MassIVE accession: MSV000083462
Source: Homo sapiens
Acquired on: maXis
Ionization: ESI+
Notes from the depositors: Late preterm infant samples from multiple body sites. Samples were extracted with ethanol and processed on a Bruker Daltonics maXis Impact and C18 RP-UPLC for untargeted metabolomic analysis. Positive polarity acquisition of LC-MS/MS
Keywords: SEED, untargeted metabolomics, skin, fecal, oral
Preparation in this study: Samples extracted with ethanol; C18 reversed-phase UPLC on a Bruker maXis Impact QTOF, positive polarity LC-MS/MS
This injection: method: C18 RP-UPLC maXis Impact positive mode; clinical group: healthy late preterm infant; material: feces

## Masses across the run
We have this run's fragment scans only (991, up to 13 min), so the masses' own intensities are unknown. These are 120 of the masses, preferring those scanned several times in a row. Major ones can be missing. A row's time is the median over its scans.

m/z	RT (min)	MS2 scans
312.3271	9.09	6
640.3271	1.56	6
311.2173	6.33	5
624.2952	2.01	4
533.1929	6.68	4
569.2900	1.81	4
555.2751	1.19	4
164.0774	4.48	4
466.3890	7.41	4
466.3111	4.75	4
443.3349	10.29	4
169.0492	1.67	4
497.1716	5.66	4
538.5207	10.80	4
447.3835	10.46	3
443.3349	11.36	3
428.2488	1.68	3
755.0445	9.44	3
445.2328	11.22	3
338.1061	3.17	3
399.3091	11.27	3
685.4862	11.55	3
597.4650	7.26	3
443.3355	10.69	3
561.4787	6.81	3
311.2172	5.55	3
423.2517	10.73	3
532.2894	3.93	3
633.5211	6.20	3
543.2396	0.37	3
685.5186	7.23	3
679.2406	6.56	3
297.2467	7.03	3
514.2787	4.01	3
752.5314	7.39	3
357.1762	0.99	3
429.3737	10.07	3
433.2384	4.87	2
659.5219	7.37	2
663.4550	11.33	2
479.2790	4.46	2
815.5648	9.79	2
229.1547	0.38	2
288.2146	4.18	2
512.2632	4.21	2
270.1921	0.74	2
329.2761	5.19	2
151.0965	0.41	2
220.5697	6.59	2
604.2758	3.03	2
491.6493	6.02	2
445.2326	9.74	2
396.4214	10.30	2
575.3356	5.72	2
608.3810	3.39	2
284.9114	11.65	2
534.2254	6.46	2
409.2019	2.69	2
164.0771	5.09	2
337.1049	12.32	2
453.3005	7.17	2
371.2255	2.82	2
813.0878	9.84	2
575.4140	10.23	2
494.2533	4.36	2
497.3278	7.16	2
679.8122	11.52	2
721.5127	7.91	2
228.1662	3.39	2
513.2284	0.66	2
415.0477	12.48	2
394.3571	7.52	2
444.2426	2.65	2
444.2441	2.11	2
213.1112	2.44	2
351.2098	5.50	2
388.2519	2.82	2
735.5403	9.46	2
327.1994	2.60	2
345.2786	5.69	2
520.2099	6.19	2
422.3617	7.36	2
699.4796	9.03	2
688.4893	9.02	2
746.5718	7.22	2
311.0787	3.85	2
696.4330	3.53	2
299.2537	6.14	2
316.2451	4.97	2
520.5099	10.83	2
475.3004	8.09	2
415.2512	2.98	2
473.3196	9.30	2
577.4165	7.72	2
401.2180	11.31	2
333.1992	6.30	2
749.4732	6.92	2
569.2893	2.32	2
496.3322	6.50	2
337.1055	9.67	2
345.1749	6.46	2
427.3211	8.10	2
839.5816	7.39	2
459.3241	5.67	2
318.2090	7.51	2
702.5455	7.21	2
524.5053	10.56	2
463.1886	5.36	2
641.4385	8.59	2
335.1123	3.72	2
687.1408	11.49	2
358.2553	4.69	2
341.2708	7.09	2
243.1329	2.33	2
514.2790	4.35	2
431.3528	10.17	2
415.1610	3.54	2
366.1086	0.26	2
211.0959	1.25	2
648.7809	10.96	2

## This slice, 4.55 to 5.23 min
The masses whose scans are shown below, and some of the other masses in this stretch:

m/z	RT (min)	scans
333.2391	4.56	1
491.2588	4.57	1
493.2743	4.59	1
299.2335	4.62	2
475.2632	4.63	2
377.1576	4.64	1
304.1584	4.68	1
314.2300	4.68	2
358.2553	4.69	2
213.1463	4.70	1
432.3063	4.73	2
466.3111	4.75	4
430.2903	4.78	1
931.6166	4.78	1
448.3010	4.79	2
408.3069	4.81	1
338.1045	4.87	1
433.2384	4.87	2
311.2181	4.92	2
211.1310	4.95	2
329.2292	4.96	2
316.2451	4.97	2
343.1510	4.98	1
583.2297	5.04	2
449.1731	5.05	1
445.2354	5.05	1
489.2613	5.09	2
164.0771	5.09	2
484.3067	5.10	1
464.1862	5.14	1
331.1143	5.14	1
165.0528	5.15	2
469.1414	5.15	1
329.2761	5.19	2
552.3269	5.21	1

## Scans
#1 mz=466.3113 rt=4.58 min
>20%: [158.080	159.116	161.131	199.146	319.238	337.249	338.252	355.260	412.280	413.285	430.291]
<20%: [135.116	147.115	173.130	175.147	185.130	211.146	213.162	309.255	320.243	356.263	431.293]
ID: Likely glycohyocholic acid, CC(CCC(=O)NCC(=O)O)C1CCC2C3C(O)C(O)C4CC(O)CCC4(C)C3CCC12C or a close isomer (C26H43NO6, [M+H]+). Estimated probability 0.76. Class: Steroids and steroid derivatives. This scan alone may not settle the call.
Possible structures for C26H43NO6 [M+H]+ (probability): glycohyocholic acid, CC(CCC(=O)NCC(=O)O)C1CCC2C3C(O)C(O)C4CC(O)CCC4(C)C3CCC12C: 0.44 | CC(CCC(=O)NCC(=O)O)C1CCC2C3(O)CCC4CC(O)CCC4(C)C3CC(O)C12C: 0.05 | CC(CCC(=O)NCC(=O)O)C1CCC2C3CC(O)C4(O)CC(O)CCC4(C)C3CCC12C: 0.04 | something else: 0.47
Fragment ions: 430.291 = C26H40NO4+ (loss of 2 H2O) | 355.260 = C24H35O2+ | 337.249 = C24H33O+ | 319.238 = C24H31+ | 309.255 = C23H33+ | 213.162 = C16H21+ | 211.146 = C16H19+ | 199.146 = C15H19+ | 185.130 = C14H17+ | 175.147 = C13H19+ | 161.131 = C12H17+ | 159.116 = C12H15+ | 158.080 = C7H12NO3+ | 147.115 = C11H15+ | 135.116 = C10H15+

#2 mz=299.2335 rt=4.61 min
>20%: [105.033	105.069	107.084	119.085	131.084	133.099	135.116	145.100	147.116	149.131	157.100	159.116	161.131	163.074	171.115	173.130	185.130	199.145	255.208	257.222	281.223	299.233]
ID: Ion formula probably C21H31O+. Estimated probability 0.73.
Possible structures (probability): CC(=O)C1(O)CCC2C3CCC4CC(O)CCC4(C)C3CCC21C as [M+H-2H2O]+: 0.22 | 5beta-pregnan-3,20-dione, CC(=O)C1CCC2C3CCC4CC(=O)CCC4(C)C3CCC12C as [M+H-H2O]+: 0.21 | CC(=O)C1(O)CCC2C3CCC4CCC=CC4(C)C3CCC21C as [M+H-H2O]+: 0.10 | something else: 0.47
Fragment ions: 299.233 = precursor | 281.223 = C21H29+ (loss of H2O) | 255.208 = C19H27+ (loss of C2H4O) | 199.145 = C15H19+ (loss of C6H12O) | 185.130 = C14H17+ (loss of C7H14O) | 173.130 = C13H17+ (loss of C8H14O) | 171.115 = C13H15+ (loss of C8H16O) | 161.131 = C12H17+ (loss of C9H14O) | 159.116 = C12H15+ (loss of C9H16O) | 157.100 = C12H13+ (loss of C9H18O) | 149.131 = C11H17+ (loss of C10H14O) | 147.116 = C11H15+ (loss of C10H16O) | 145.100 = C11H13+ (loss of C10H18O) | 135.116 = C10H15+ (loss of C11H16O) | 133.099 = C10H13+ (loss of C11H18O) | 131.084 = C10H11+ (loss of C11H20O) | 119.085 = C9H11+ (loss of C12H20O) | 107.084 = C8H11+ (loss of C13H20O) | 105.069 = C8H9+ (loss of C13H22O) | 105.033 = C7H5O+ (loss of C14H26)

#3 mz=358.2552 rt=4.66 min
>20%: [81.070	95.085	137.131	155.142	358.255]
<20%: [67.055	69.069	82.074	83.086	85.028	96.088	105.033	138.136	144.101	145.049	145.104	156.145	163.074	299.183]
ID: Likely formula C19H35NO5 ([M+H]+, ion C19H36NO5+). Estimated probability 0.79.
Fragment ions: 358.255 = precursor | 299.183 = C16H27O5+ (loss of C3H9N) | 163.074 = C10H11O2+ | 155.142 = C10H19O+ | 145.049 = C6H9O4+ | 144.101 = C7H14NO2+ | 137.131 = C10H17+ | 105.033 = C7H5O+ | 95.085 = C7H11+ | 85.028 = C4H5O2+ | 81.070 = C6H9+

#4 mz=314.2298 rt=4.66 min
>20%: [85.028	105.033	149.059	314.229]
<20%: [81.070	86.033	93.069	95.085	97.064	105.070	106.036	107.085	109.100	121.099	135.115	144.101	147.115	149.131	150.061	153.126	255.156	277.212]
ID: Ion formula probably C17H32NO4+. This scan alone may not settle the call. Estimated probability 0.82.
Fragment ions: 314.229 = precursor | 255.156 = C14H23O4+ (loss of C3H9N) | 153.126 = C10H17O+ (loss of C7H15NO3) | 149.059 = C9H9O2+ | 147.115 = C11H15+ | 144.101 = C7H14NO2+ (loss of C10H18O2) | 135.115 = C10H15+ (loss of C7H17NO4) | 109.100 = C8H13+ | 105.033 = C7H5O+ | 93.069 = C7H9+ | 85.028 = C4H5O2+ | 81.070 = C6H9+

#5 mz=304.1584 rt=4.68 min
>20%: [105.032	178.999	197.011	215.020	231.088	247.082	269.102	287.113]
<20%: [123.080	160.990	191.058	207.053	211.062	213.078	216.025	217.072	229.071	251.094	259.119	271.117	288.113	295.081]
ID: Reads as calcium adduct ion (CaC16H26NO2+). Estimated probability 0.56.

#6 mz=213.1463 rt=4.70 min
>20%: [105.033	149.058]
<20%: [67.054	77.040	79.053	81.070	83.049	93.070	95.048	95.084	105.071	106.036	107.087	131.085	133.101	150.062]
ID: Ion formula probably C12H21O3+. This scan alone may not settle the call. Estimated probability 0.70.
Fragment ions: 105.033 = C7H5O+ | 95.084 = C7H11+ (loss of C5H10O3) | 95.048 = C6H7O+ (loss of C6H14O2) | 93.070 = C7H9+ (loss of C5H12O3) | 81.070 = C6H9+ (loss of C6H12O3) | 79.053 = C6H7+ (loss of C6H14O3) | 77.040 = C6H5+

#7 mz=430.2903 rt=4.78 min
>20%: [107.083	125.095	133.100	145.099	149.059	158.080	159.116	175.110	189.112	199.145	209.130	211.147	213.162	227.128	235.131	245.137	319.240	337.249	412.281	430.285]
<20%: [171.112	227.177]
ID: Ion formula probably C26H40NO4+. Another ion of the same compound would help confirm this. Estimated probability 0.73.
Fragment ions: 412.281 = C26H38NO3+ (loss of H2O) | 337.249 = C24H33O+ (loss of C2H7NO3) | 319.240 = C24H31+ | 235.131 = C14H19O3+ (loss of C12H21NO) | 227.177 = C17H23+ | 227.128 = C12H19O4+ | 213.162 = C16H21+ | 211.147 = C16H19+ | 209.130 = C16H17+ | 199.145 = C15H19+ | 189.112 = C9H17O4+ | 175.110 = C12H15O+ | 159.116 = C12H15+ | 158.080 = C7H12NO3+ | 149.059 = C9H9O2+ | 133.100 = C10H13+ | 125.095 = C8H13O+ | 107.083 = C8H11+

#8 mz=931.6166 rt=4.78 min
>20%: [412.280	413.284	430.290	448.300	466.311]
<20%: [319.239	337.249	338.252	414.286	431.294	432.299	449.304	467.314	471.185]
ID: This mass peaks at the same time as that of scan 1, and together they fit one molecule, C26H43NO6, as [M+H]+ there and [2M+H]+ here. Without that clue: Likely glycocholic acid, CC(CCC(=O)NCC(=O)O)C1CCC2C3C(O)CC4CC(O)CCC4(C)C3CC(O)C12C or a close isomer (C26H43NO6, [2M+H]+). Another ion of the same compound would help confirm this. Estimated probability 0.80.

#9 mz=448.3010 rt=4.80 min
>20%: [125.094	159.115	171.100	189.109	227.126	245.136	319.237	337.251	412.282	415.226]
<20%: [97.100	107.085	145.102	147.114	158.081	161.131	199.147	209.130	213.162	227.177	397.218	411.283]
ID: This mass peaks at the same time as that of scan 1, and together they fit one molecule, C26H43NO6, as [M+H]+ there and [M+H-H2O]+ here. The ion is then C26H42NO5+.
Fragment ions: 412.282 = C26H38NO3+ (loss of 2 H2O) | 337.251 = C24H33O+ | 245.136 = C12H21O5+ | 227.177 = C17H23+ | 227.126 = C12H19O4+ | 213.162 = C16H21+ | 209.130 = C16H17+ | 199.147 = C15H19+ | 171.100 = C9H15O3+ | 161.131 = C12H17+ | 159.115 = C12H15+ | 158.081 = C7H12NO3+ | 145.102 = C11H13+ | 125.094 = C8H13O+ | 107.085 = C8H11+ | 97.100 = C7H13+

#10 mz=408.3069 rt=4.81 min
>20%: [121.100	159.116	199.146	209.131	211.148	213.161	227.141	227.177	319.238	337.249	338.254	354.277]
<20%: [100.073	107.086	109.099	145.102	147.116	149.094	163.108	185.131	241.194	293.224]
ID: [M+H]+ of C24H41NO4; a weak lead is CC(CCC(N)=O)C1CCC2C3C(O)CC4CC(O)CCC4(C)C3CC(O)C12C or something close to it. Estimated probability 0.51. Class: Steroids and steroid derivatives. This scan alone may not settle the call.
Possible structures for C24H41NO4 [M+H]+ (probability): CC(CCC(N)=O)C1CCC2C3C(O)CC4CC(O)CCC4(C)C3CC(O)C12C: 0.37 | CC(CCC(=O)O)C1CCC2C3C(O)CC4CC(N)CCC4(C)C3CC(O)C12C: 0.04 | something else: 0.59
Fragment ions: 354.277 = C24H36NO+ (loss of 3 H2O) | 337.249 = C24H33O+ | 319.238 = C24H31+ | 293.224 = C22H29+ | 213.161 = C16H21+ | 211.148 = C16H19+ | 209.131 = C16H17+ | 199.146 = C15H19+ | 185.131 = C14H17+ | 159.116 = C12H15+ | 149.094 = C10H13O+ | 147.116 = C11H15+ | 145.102 = C11H13+ | 121.100 = C9H13+ | 107.086 = C8H11+

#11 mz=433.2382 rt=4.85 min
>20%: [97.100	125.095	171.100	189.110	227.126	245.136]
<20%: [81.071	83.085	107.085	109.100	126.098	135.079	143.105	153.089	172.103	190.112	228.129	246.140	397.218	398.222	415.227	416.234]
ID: Ion formula probably C21H37O9+.
Fragment ions: 415.227 = C21H35O8+ (loss of H2O) | 397.218 = C21H33O7+ (loss of 2 H2O) | 245.136 = C12H21O5+ (loss of C9H16O4) | 227.126 = C12H19O4+ | 189.110 = C9H17O4+ | 171.100 = C9H15O3+ | 153.089 = C9H13O2+ | 143.105 = C8H15O2+ | 135.079 = C9H11O+ | 125.095 = C8H13O+ | 107.085 = C8H11+ | 97.100 = C7H13+ | 83.085 = C6H11+

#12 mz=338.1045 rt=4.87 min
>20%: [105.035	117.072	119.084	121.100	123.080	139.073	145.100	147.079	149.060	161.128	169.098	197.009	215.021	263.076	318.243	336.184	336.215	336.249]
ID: Ion formula probably C18H18NaO5+. The selected precursor is its M+1 isotope peak.

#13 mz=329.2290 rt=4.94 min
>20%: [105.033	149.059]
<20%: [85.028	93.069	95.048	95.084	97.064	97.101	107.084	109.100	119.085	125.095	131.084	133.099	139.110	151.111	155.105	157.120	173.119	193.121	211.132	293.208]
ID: A weak lead: FA 18:2;O3, C18H32O5, [M+H]+. Estimated probability 0.57.
Fragment ions: 293.208 = C18H29O3+ (loss of 2 H2O) | 211.132 = C12H19O3+ (loss of C6H14O2) | 173.119 = C9H17O3+ (loss of C9H16O2) | 157.120 = C9H17O2+ (loss of C9H16O3) | 155.105 = C9H15O2+ (loss of C9H18O3) | 151.111 = C10H15O+ (loss of C8H18O4) | 149.059 = C9H9O2+ | 139.110 = C9H15O+ (loss of C9H18O4) | 131.084 = C10H11+ | 125.095 = C8H13O+ | 119.085 = C9H11+ | 109.100 = C8H13+ | 107.084 = C8H11+ | 105.033 = C7H5O+ | 97.101 = C7H13+ | 97.064 = C6H9O+ | 95.084 = C7H11+ | 93.069 = C7H9+ | 85.028 = C4H5O2+

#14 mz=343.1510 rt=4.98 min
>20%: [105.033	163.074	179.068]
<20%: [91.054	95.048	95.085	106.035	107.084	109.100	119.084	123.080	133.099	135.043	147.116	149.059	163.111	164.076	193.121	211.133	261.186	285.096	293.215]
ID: Likely formula C20H22O5 ([M+H]+, ion C20H23O5+). Estimated probability 0.79.
Possible structures for C20H22O5 [M+H]+ (probability): Di(propylene glycol) dibenzoate, CC(COCC(C)OC(=O)c1ccccc1)OC(=O)c1ccccc1: 0.21 | 3-(3-benzoyloxypropoxy)propyl benzoate, O=C(OCCCOCCCOC(=O)c1ccccc1)c1ccccc1: 0.03 | something else: 0.76
Fragment ions: 211.133 = C12H19O3+ (loss of C8H4O2) | 193.121 = C12H17O2+ (loss of C8H6O3) | 179.068 = C10H11O3+ (loss of C10H12O2) | 163.111 = C11H15O+ (loss of C9H8O4) | 163.074 = C10H11O2+ (loss of C10H12O3) | 149.059 = C9H9O2+ (loss of C11H14O3) | 147.116 = C11H15+ (loss of C9H8O5) | 135.043 = C8H7O2+ | 133.099 = C10H13+ | 123.080 = C8H11O+ | 119.084 = C9H11+ | 109.100 = C8H13+ | 107.084 = C8H11+ | 105.033 = C7H5O+ | 95.085 = C7H11+ | 95.048 = C6H7O+ | 91.054 = C7H7+

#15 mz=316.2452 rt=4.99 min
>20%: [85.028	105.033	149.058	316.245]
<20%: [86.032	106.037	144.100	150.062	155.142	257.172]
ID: Ion formula probably C17H34NO4+. Estimated probability 0.86. Class: Fatty Acyls. This scan alone may not settle the call.
Fragment ions: 316.245 = precursor | 257.172 = C14H25O4+ (loss of C3H9N) | 155.142 = C10H19O+ (loss of C7H15NO3) | 149.058 = C9H9O2+ | 144.100 = C7H14NO2+ (loss of C10H20O2) | 105.033 = C7H5O+ | 85.028 = C4H5O2+

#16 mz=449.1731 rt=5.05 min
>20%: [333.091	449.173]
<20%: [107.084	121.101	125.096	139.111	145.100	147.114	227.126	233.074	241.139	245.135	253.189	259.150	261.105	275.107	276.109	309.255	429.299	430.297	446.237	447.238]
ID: Ion formula probably C21H30NaO9+. This scan alone may not settle the call. Estimated probability 0.81.
Fragment ions: 449.173 = precursor | 333.091 = C15H18NaO7+ (loss of C6H12O2) | 241.139 = C11H22NaO4+ | 139.111 = C9H15O+ | 125.096 = C8H13O+ | 121.101 = C9H13+

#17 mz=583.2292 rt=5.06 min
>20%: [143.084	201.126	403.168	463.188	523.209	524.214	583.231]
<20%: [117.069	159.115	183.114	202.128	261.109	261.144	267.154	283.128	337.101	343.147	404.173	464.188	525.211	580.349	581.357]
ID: Ion formula probably C26H40NaO13+. Estimated probability 0.58.
Fragment ions: 583.231 = precursor | 523.209 = C24H36NaO11+ (loss of C2H4O2) | 463.188 = C22H32NaO9+ (loss of C4H8O4) | 403.168 = C20H28NaO7+ (loss of C6H12O6) | 343.147 = C18H24NaO5+ | 337.101 = C9H21O13+ | 283.128 = C16H20NaO3+ | 267.154 = C13H24NaO4+ | 261.144 = C14H22NaO3+

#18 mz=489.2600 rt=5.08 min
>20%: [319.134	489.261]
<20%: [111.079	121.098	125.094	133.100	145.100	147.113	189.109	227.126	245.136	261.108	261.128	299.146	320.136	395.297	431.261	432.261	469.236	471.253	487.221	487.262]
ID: Likely formula C22H42O10 ([M+Na]+, ion C22H42NaO10+). Estimated probability 0.70.
Fragment ions: 489.261 = precursor | 471.253 = C22H40NaO9+ (loss of H2O) | 319.134 = C12H24NaO8+ (loss of C10H18O2) | 299.146 = C13H24NaO6+ (loss of C9H18O4) | 125.094 = C6H14NaO+

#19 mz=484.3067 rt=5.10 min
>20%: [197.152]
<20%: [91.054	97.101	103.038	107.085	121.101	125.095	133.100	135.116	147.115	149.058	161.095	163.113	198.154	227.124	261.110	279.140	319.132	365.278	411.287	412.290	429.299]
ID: Elutes with scan 18, and the two masses fit one molecule, C22H42O10, as [M+Na]+ there and [M+NH4]+ here. That would make the ion C22H46NO10+.
Fragment ions: 261.110 = C15H17O4+ | 197.152 = C12H21O2+ | 163.113 = C11H15O+ | 161.095 = C11H13O+ | 149.058 = C9H9O2+ | 147.115 = C11H15+ | 135.116 = C10H15+ | 133.100 = C10H13+ | 125.095 = C8H13O+ | 121.101 = C9H13+ | 107.085 = C8H11+ | 103.038 = C4H7O3+ | 97.101 = C7H13+ | 91.054 = C7H7+

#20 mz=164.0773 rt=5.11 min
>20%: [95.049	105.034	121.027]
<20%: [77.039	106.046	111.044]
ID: Ion formula probably C10H11O2+. The selected precursor is its M+1 isotope peak. Estimated probability 0.57.

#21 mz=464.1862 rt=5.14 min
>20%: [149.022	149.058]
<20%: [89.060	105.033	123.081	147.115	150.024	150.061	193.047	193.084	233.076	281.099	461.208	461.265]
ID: Ion formula probably C23H30NO9+. This scan alone may not settle the call. Estimated probability 0.72.
Possible structures for C23H26O9 [M+NH4]+ (probability): O=C(OCCOCCOC(=O)c1ccccc1C(=O)OCCOCCO)c1ccccc1 (in silico): 0.05 | O=C(OCCOCCOCCOCCOC(=O)c1ccccc1C(=O)O)c1ccccc1 (in silico): 0.05 | something else: 0.90
Fragment ions: 193.084 = C11H13O3+ | 149.058 = C9H9O2+ | 149.022 = C8H5O3+ | 105.033 = C7H5O+

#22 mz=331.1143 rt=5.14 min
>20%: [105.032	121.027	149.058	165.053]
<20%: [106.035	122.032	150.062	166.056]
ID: Likely formula C18H18O6 ([M+H]+, ion C18H19O6+). Estimated probability 0.77. Class: Benzene and substituted derivatives.
Possible structures for C18H18O6 [M+H]+ (probability): O=C(OCCOCCOC(=O)c1ccc(O)cc1)c1ccccc1 (in silico): 0.16 | O=C(OCCOCCOC(=O)c1ccccc1O)c1ccccc1 (in silico): 0.03 | something else: 0.81
Fragment ions: 165.053 = C9H9O3+ (loss of C9H10O3) | 149.058 = C9H9O2+ (loss of C9H10O4) | 121.027 = C7H5O2+ | 105.032 = C7H5O+

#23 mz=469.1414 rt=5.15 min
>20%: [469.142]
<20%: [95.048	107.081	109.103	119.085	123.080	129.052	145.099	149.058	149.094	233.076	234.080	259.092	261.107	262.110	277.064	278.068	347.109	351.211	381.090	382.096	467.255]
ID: Likely formula C23H26O9 ([M+Na]+, ion C23H26NaO9+). Estimated probability 0.77. Class: Benzene and substituted derivatives. This scan alone may not settle the call.
Possible structures for C23H26O9 [M+Na]+ (probability): O=C(OCCOCCOC(=O)c1ccccc1C(=O)OCCOCCO)c1ccccc1 (in silico): 0.16 | something else: 0.84
Fragment ions: 469.142 = precursor | 381.090 = C19H18NaO7+ (loss of C4H8O2) | 261.107 = C13H18NaO4+ | 259.092 = C13H16NaO4+ | 233.076 = C11H14NaO4+ | 129.052 = C4H10NaO3+ | 119.085 = C9H11+

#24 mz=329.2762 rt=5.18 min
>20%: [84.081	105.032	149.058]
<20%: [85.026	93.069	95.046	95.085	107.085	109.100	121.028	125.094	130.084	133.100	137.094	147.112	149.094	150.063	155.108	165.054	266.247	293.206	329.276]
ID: Ion formula probably C18H37N2O3+. This scan alone may not settle the call. Estimated probability 0.68.
Possible structures for C18H36N2O3 [M+H]+ (probability): Lauroyl Lysine, CCCCCCCCCCCC(=O)NCCCCC(N)C(=O)O: 0.06 | Lys-C12:0, CCCCCCCCCCCC(=O)NC(CCCCN)C(=O)O: 0.05 | something else: 0.89
Fragment ions: 329.276 = precursor | 149.058 = C9H9O2+ | 147.112 = C6H15N2O2+ (loss of C12H22O) | 130.084 = C6H12NO2+ (loss of C12H25NO) | 121.028 = C7H5O2+ | 105.032 = C7H5O+ | 95.085 = C7H11+ | 84.081 = C5H10N+

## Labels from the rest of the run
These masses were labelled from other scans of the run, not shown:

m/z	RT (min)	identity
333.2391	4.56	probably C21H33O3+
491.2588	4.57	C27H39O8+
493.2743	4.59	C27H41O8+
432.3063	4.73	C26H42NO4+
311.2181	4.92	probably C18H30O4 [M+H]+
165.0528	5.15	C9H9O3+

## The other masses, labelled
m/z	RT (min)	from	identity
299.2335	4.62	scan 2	tentatively C21H31O+
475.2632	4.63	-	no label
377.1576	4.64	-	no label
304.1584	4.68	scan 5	probably a calcium adduct ion
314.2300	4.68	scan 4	tentatively C17H32NO4+
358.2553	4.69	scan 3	probably C19H35NO5 [M+H]+
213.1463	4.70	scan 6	tentatively C12H21O3+
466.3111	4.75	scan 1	likely glycohyocholic acid or an isomer, C26H43NO6 [M+H]+
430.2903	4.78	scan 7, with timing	tentatively C26H40NO4+, though it may just be [M+Na]+ of the molecule that gives 408.3069 (C24H41NO4)
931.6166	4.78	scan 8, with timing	likely glycocholic acid or an isomer, C26H43NO6 [2M+H]+, though it may just be [2M+H]+ of the molecule that gives 466.3111 (likely glycohyocholic acid or an isomer)
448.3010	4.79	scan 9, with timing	probably [M+H-H2O]+ of the molecule that gives 466.3111 (likely glycohyocholic acid or an isomer)
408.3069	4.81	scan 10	tentatively CC(CCC(N)=O)C1CCC2C3C(O)CC4CC(O)CCC4(C)C3CC(O)C12C or an isomer, C24H41NO4 [M+H]+
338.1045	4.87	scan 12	perhaps an isotope peak of C18H18NaO5+
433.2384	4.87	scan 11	tentatively C21H37O9+
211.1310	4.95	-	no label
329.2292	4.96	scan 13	tentatively FA 18:2;O3, C18H32O5 [M+H]+
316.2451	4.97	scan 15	tentatively C17H34NO4+
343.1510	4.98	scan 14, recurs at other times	probably C20H22O5 [M+H]+ (perhaps background, or a peak's tail)
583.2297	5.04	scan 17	tentatively C26H40NaO13+
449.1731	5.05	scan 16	tentatively C21H30NaO9+
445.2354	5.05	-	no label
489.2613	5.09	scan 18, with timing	probably [M+Na]+ of the molecule that gives 484.3067 (C22H42O10)
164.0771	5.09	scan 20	perhaps an isotope peak of C10H11O2+
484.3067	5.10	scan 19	probably C22H42O10 [M+NH4]+
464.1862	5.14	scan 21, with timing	probably [M+NH4]+ of the molecule that gives 469.1414 (C23H26O9)
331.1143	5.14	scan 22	probably C18H18O6 [M+H]+
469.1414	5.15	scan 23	probably C23H26O9 [M+Na]+
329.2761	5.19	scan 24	tentatively C18H37N2O3+
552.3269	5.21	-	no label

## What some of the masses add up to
- At 4.75 min, 2 masses probably come from one molecule, likely glycohyocholic acid or an isomer (C26H43NO6): 466.3111 [M+H]+ and 448.3010 [M+H-H2O]+.
- At 5.10 min, 2 masses probably come from one molecule, C22H42O10: 484.3067 [M+NH4]+ and 489.2613 [M+Na]+.
- At 5.15 min, 2 masses probably come from one molecule, C23H26O9: 469.1414 [M+Na]+ and 464.1862 [M+NH4]+.